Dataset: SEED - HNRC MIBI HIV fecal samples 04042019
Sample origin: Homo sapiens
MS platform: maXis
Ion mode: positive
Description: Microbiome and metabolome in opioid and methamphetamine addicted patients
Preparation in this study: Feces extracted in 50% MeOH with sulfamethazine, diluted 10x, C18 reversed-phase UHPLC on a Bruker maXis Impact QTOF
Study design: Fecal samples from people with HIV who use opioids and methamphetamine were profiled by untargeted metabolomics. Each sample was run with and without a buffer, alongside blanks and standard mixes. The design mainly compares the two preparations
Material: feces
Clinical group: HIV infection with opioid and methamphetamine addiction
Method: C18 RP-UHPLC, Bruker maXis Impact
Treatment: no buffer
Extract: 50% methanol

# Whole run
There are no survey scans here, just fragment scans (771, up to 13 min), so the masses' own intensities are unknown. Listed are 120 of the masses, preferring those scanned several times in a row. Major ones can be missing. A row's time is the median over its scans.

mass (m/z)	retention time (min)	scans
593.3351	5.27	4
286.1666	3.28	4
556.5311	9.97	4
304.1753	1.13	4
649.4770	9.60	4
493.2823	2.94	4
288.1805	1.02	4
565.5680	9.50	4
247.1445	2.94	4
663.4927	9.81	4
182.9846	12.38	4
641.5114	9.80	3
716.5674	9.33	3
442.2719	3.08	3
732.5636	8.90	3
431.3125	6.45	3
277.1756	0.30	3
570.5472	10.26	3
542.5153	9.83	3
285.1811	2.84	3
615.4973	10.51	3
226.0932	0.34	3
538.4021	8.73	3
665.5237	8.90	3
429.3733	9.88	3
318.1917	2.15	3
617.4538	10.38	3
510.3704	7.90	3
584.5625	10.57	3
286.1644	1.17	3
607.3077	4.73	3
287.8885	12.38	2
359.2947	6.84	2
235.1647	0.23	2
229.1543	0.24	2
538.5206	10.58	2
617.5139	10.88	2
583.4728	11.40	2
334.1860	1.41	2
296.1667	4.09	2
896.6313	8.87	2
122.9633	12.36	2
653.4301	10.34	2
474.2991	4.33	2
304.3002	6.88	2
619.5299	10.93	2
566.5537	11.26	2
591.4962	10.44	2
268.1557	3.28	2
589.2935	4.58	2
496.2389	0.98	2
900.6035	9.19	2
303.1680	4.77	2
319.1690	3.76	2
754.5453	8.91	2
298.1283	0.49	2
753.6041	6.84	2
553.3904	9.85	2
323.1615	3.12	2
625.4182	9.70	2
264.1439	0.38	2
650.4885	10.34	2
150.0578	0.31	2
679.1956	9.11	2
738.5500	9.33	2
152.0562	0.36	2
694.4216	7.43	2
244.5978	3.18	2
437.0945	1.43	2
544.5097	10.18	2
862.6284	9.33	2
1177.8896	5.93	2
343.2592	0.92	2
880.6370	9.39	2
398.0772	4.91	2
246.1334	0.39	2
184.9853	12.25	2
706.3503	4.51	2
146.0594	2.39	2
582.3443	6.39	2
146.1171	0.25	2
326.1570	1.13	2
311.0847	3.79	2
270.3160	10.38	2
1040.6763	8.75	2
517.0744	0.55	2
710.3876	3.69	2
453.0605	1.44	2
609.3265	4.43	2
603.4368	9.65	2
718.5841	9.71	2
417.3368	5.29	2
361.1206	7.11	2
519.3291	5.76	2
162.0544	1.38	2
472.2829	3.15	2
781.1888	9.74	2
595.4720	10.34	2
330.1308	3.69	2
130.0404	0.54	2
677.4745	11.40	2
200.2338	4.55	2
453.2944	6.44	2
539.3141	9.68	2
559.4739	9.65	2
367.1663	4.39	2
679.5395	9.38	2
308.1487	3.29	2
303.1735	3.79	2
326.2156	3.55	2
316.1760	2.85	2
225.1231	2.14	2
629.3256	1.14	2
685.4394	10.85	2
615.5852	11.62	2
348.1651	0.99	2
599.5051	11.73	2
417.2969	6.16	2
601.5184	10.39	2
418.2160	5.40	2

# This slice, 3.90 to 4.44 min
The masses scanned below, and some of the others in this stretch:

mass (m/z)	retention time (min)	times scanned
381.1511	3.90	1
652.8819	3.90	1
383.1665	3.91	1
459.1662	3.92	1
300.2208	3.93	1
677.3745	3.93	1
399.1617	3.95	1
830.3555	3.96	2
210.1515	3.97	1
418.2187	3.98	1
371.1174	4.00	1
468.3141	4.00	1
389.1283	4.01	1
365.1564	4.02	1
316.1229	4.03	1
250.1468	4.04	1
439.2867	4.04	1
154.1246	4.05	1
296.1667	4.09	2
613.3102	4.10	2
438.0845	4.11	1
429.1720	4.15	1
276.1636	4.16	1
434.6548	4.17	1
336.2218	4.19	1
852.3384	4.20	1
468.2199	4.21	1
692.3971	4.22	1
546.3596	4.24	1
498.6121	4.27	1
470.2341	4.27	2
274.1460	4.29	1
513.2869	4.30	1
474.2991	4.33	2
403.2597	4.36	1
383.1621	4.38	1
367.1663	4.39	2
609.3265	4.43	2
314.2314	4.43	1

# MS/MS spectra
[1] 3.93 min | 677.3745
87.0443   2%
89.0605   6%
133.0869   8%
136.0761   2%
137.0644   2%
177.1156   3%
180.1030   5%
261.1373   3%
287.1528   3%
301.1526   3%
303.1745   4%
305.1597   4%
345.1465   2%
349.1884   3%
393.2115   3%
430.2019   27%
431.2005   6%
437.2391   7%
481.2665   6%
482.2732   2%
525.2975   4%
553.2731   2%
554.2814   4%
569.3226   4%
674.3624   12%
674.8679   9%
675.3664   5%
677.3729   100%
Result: Low-mass fragments fit 89.0605 C4H9O2+, 87.0443 C4H7O2+. Formula: undetermined. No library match.

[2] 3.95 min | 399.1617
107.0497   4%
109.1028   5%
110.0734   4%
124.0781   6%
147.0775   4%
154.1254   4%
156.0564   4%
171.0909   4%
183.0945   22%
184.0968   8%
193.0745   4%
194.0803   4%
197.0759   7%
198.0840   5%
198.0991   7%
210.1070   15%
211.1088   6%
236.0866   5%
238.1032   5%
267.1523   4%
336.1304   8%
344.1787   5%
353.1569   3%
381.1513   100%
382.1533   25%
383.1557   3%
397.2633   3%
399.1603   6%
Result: Neutral losses: H2O to 381.1513. Formula: undetermined. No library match.

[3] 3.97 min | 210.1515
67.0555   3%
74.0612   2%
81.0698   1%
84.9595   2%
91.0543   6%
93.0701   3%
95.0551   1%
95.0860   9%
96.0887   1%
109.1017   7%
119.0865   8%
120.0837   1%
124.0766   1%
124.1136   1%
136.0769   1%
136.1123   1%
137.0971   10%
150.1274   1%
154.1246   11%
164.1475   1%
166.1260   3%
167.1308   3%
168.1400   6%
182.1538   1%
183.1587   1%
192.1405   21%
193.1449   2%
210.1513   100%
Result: Neutral losses: H2O to 192.1405, C2H2O to 168.1400, C3H9NO2 to 119.0865. Low-mass fragments fit 137.0971 C9H13O+, 74.0612 C3H8NO+, 67.0555 C5H7+. Formula: undetermined. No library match.

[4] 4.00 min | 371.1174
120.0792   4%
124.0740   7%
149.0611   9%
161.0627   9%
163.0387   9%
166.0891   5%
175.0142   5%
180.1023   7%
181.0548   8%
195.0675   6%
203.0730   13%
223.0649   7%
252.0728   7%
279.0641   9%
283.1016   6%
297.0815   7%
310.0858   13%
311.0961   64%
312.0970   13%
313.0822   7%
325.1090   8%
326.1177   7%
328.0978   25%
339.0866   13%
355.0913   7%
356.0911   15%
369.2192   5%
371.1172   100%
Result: Neutral losses: CH2O2 to 325.1090, C2H4O2 to 311.0961. Formula: undetermined. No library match.

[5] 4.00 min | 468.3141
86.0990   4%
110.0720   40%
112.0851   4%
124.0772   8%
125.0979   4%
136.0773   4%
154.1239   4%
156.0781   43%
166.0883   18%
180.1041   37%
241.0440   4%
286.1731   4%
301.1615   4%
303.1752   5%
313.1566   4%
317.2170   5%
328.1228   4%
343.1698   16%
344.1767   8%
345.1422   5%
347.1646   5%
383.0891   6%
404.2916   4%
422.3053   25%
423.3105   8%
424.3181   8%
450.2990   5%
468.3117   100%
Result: Neutral losses: H2O to 450.2990, CH2O2 to 422.3053. Formula: undetermined. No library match.

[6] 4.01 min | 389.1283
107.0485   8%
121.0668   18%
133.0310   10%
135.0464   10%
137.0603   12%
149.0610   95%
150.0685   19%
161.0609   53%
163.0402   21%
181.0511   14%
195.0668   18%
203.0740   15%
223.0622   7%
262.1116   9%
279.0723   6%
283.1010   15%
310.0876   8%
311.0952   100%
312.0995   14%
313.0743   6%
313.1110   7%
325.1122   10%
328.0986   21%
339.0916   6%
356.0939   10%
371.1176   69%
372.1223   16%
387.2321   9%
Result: Neutral losses: H2O to 371.1176, CH2O2 + H2O to 325.1122. Tentative formulas, best first: C18H21N4O4S+, score 0.45. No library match.

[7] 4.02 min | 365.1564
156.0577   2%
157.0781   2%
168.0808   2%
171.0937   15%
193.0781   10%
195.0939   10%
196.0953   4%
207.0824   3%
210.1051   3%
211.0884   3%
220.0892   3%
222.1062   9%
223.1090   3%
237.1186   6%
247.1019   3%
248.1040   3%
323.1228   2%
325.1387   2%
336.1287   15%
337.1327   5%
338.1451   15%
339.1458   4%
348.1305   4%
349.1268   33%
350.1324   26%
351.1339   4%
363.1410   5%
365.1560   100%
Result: Neutral losses: NH3 to 348.1305, HCN to 338.1451. Formula: undetermined. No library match.

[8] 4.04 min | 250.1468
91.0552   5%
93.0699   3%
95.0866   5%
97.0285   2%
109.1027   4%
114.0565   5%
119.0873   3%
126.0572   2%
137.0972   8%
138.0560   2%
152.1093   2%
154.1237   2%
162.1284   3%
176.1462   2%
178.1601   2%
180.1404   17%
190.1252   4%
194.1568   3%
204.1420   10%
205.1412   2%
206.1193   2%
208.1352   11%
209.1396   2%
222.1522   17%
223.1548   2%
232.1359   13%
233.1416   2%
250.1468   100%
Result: Neutral losses: H2O to 232.1359, CO to 222.1522, C2H2O to 208.1352, CH2O2 to 204.1420. Low-mass fragments fit 154.1237 C9H16NO+, 137.0972 C9H13O+, 95.0866 C7H11+. Formula: undetermined. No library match.

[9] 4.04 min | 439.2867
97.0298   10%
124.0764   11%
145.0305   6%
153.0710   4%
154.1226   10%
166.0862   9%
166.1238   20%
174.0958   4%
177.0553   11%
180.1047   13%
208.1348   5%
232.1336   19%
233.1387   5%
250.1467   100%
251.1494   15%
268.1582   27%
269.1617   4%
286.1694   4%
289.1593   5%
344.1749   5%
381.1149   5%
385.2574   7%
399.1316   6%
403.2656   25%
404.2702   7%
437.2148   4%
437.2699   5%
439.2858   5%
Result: Neutral losses: 2 H2O to 403.2656. Low-mass fragments fit 124.0764 C7H10NO+. Formula: undetermined. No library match.

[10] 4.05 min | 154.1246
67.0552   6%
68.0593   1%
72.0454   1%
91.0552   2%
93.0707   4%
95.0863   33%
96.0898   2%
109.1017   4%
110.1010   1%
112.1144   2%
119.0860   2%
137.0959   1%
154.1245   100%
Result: Neutral losses: CH3NO to 109.1017. Low-mass fragments fit 109.1017 C8H13+, 95.0863 C7H11+, 93.0707 C7H9+, 67.0552 C5H7+. Formula: undetermined. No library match.

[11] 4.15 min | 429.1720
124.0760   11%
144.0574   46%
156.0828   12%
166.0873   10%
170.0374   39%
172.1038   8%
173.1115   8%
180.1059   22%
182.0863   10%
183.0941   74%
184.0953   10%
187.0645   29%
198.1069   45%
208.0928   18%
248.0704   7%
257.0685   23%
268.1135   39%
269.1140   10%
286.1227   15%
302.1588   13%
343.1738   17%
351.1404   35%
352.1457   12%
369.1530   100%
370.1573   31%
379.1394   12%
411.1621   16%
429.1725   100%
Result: Reads as calcium adduct ion (CaC18H31NO8+).

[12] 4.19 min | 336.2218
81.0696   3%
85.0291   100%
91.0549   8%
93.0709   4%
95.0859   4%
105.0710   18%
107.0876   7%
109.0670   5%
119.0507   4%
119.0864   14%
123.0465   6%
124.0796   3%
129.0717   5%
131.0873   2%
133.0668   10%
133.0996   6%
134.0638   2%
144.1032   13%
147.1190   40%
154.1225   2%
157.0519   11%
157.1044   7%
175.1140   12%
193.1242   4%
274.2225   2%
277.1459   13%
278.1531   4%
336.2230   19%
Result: Neutral losses: C3H9N to 277.1459. Low-mass fragments fit 91.0549 C7H7+, 85.0291 C4H5O2+. Tentative formulas, best first: C16H34NO4S+, score 0.38. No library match.

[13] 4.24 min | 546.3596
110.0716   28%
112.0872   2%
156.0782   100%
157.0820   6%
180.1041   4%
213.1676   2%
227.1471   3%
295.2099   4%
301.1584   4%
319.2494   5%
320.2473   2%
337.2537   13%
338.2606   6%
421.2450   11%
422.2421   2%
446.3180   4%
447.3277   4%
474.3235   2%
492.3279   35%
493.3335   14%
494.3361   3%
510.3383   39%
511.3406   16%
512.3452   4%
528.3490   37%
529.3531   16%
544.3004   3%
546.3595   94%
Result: Neutral losses: H2O to 528.3490, 2 H2O to 510.3383, 3 H2O to 492.3279. Formula: undetermined. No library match.

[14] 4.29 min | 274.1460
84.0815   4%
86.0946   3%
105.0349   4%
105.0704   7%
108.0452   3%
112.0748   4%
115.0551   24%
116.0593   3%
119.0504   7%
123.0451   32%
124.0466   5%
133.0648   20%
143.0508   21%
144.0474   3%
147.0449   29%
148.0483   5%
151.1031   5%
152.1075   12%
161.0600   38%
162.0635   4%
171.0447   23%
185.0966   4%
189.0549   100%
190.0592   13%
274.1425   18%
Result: Tentatively O=C(C=CC=Cc1ccc(O)c(O)c1)N1CCCCC1 (C16H19NO3, [M+H]+).
Peak assignments:
274.1425 = C16H20NO3+ precursor
189.0549 = C11H9O3+ loss of C5H11N
171.0447 = C11H7O2+
161.0600 = C10H9O2+
152.1075 = C9H14NO+
147.0449 = C9H7O2+
133.0648 = C9H9O+
123.0451 = C7H7O2+
115.0551 = C9H7+
112.0748 = C6H10NO+
105.0704 = C8H9+
84.0815 = C5H10N+
Candidates for C16H19NO3 [M+H]+, with the chance of each:
O=C(C=CC=Cc1ccc(O)c(O)c1)N1CCCCC1 (0.65)
O=C(C=CC=Cc1cccc(O)c1O)N1CCCCC1 (in silico) (0.03)
other (0.32)

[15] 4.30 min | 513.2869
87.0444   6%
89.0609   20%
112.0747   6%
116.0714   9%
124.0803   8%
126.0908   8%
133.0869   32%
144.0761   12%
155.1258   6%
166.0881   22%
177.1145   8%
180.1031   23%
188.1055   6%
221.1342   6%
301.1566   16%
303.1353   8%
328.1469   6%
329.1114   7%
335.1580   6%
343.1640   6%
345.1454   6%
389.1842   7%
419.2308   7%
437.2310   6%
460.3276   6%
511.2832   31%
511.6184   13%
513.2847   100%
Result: Low-mass fragments fit 116.0714 C5H10NO2+, 89.0609 C4H9O2+, 87.0444 C4H7O2+. Formula: undetermined. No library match.

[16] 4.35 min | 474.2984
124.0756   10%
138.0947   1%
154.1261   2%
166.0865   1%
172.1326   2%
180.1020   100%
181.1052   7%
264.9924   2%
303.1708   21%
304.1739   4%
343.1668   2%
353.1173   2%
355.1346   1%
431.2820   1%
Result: Ion formula probably C24H41N3NaO5+. This ion alone may not settle the call.
Peak assignments:
180.1020 = C10H14NO2+
124.0756 = C7H10NO+

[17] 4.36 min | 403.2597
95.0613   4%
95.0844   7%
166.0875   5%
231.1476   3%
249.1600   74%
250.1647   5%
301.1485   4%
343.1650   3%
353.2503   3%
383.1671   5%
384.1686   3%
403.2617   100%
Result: Likely Mandelicacidbenzylester, CC(C)(NC(=O)C1CCC2C3CCC4NC(=O)C=CC4(C)C3CCC12C)C(=O)O (C23H34N2O4, [M+H]+). A better scan would help confirm this.
Peak assignments:
403.2617 = C23H35N2O4+ precursor
249.1600 = C14H21N2O2+
231.1476 = C14H19N2O+
95.0844 = C7H11+
95.0613 = C5H7N2+
Candidates for C23H34N2O4 [M+H]+, with the chance of each:
Mandelicacidbenzylester, CC(C)(NC(=O)C1CCC2C3CCC4NC(=O)C=CC4(C)C3CCC12C)C(=O)O (0.72)
other (0.28)

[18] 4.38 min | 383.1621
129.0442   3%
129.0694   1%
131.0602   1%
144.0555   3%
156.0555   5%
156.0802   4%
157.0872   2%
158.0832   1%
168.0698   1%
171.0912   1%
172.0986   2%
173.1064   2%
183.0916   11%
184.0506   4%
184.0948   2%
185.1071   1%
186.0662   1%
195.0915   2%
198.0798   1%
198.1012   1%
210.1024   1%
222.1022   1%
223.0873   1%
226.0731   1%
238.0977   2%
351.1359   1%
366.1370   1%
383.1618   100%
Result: Likely Cc1cc(C=CC#N)cc(C)c1Nc1nc(Nc2ccc(C#N)cc2)ncc1O (C22H18N6O, [M+H]+).
Peak assignments:
383.1618 = C22H19N6O+ precursor
366.1370 = C22H16N5O+ loss of NH3
351.1359 = C21H15N6+ loss of CH4O
238.0977 = C14H12N3O+
226.0731 = C11H8N5O+ from *Nc1nc(Nc2ccc(C#N)cc2)ncc1O
223.0873 = C14H11N2O+
222.1022 = C14H12N3+
210.1024 = C13H12N3+
198.1012 = C12H12N3+
195.0915 = C13H11N2+
186.0662 = C10H8N3O+
185.1071 = C12H13N2+
184.0506 = C10H6N3O+
183.0916 = C12H11N2+
173.1064 = C11H13N2+ from *Nc1c(C)cc(C=CC#N)cc1C
171.0912 = C11H11N2+ from *Nc1c(C)cc(C=CC#N)cc1C
156.0802 = C11H10N+ from *c1c(C)cc(C=CC#N)cc1C
156.0555 = C9H6N3+
144.0555 = C8H6N3+
131.0602 = C8H7N2+
129.0694 = C10H9+
129.0442 = C8H5N2+
Candidates for C22H18N6O [M+H]+, with the chance of each:
Cc1cc(C=CC#N)cc(C)c1Nc1nc(Nc2ccc(C#N)cc2)ncc1O (0.72)
other (0.28)

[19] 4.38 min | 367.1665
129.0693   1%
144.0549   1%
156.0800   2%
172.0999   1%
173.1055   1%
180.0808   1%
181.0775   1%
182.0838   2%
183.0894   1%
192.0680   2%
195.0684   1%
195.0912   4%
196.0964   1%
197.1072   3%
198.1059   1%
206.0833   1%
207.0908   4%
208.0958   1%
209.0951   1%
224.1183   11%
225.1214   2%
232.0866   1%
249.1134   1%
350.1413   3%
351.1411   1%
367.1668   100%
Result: C22H18N6, [M+H]+: Rilpivirine or an isomer (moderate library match). Cc1cc(C=CC#N)cc(C)c1Nc1ccnc(Nc2ccc(C#N)cc2)n1.
Peak assignments:
367.1668 = C22H19N6+ precursor
350.1413 = C22H16N5+ loss of NH3
249.1134 = C15H13N4+
232.0866 = C15H10N3+
224.1183 = C14H14N3+
207.0908 = C14H11N2+
197.1072 = C13H13N2+
195.0912 = C13H11N2+
180.0808 = C13H10N+
173.1055 = C11H13N2+
156.0800 = C11H10N+
144.0549 = C8H6N3+
129.0693 = C10H9+

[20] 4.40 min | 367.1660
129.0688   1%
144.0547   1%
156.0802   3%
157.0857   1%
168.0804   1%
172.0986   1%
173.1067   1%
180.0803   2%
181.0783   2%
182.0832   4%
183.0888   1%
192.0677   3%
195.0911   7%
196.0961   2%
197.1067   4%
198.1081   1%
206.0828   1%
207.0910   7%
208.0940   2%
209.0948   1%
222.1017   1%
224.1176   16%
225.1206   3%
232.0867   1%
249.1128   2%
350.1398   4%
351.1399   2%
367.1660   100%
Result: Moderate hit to Rilpivirine, Cc1cc(C=CC#N)cc(C)c1Nc1ccnc(Nc2ccc(C#N)cc2)n1; C22H18N6 as [M+H]+. The formula is firmer than the structure.
Peak assignments:
367.1660 = C22H19N6+ precursor
350.1398 = C22H16N5+ loss of NH3
249.1128 = C15H13N4+
232.0867 = C15H10N3+
224.1176 = C14H14N3+
222.1017 = C14H12N3+
207.0910 = C14H11N2+
197.1067 = C13H13N2+
195.0911 = C13H11N2+
180.0803 = C13H10N+
173.1067 = C11H13N2+
168.0804 = C12H10N+
156.0802 = C11H10N+
144.0547 = C8H6N3+
129.0688 = C10H9+

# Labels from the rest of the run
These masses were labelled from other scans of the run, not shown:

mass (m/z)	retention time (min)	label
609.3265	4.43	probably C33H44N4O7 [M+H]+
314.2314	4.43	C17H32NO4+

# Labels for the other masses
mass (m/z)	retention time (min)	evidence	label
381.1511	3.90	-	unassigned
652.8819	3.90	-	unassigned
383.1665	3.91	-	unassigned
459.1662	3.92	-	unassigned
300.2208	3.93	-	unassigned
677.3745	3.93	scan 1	unassigned
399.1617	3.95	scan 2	unassigned
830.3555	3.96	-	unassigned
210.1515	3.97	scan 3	unassigned
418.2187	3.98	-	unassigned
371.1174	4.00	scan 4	unassigned
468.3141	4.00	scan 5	unassigned
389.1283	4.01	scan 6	unassigned
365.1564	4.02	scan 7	unassigned
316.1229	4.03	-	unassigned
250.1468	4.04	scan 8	unassigned
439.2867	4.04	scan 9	unassigned
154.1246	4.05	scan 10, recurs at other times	unassigned (perhaps background, or a peak's tail)
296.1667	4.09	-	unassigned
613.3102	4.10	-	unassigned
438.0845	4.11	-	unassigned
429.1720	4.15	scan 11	probably a calcium adduct ion
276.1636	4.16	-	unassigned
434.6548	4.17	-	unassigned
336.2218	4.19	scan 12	unassigned
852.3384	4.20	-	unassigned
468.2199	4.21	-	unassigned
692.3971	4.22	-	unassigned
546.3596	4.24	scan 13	unassigned
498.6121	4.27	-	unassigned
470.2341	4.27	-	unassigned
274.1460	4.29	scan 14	tentatively O=C(C=CC=Cc1ccc(O)c(O)c1)N1CCCCC1, C16H19NO3 [M+H]+
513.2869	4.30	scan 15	unassigned
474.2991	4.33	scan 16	tentatively C24H41N3NaO5+
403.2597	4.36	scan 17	likely Mandelicacidbenzylester, C23H34N2O4 [M+H]+
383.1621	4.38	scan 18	likely Cc1cc(C=CC#N)cc(C)c1Nc1nc(Nc2ccc(C#N)cc2)ncc1O, C22H18N6O [M+H]+
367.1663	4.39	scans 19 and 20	tentatively Rilpivirine or an isomer, C22H18N6 [M+H]+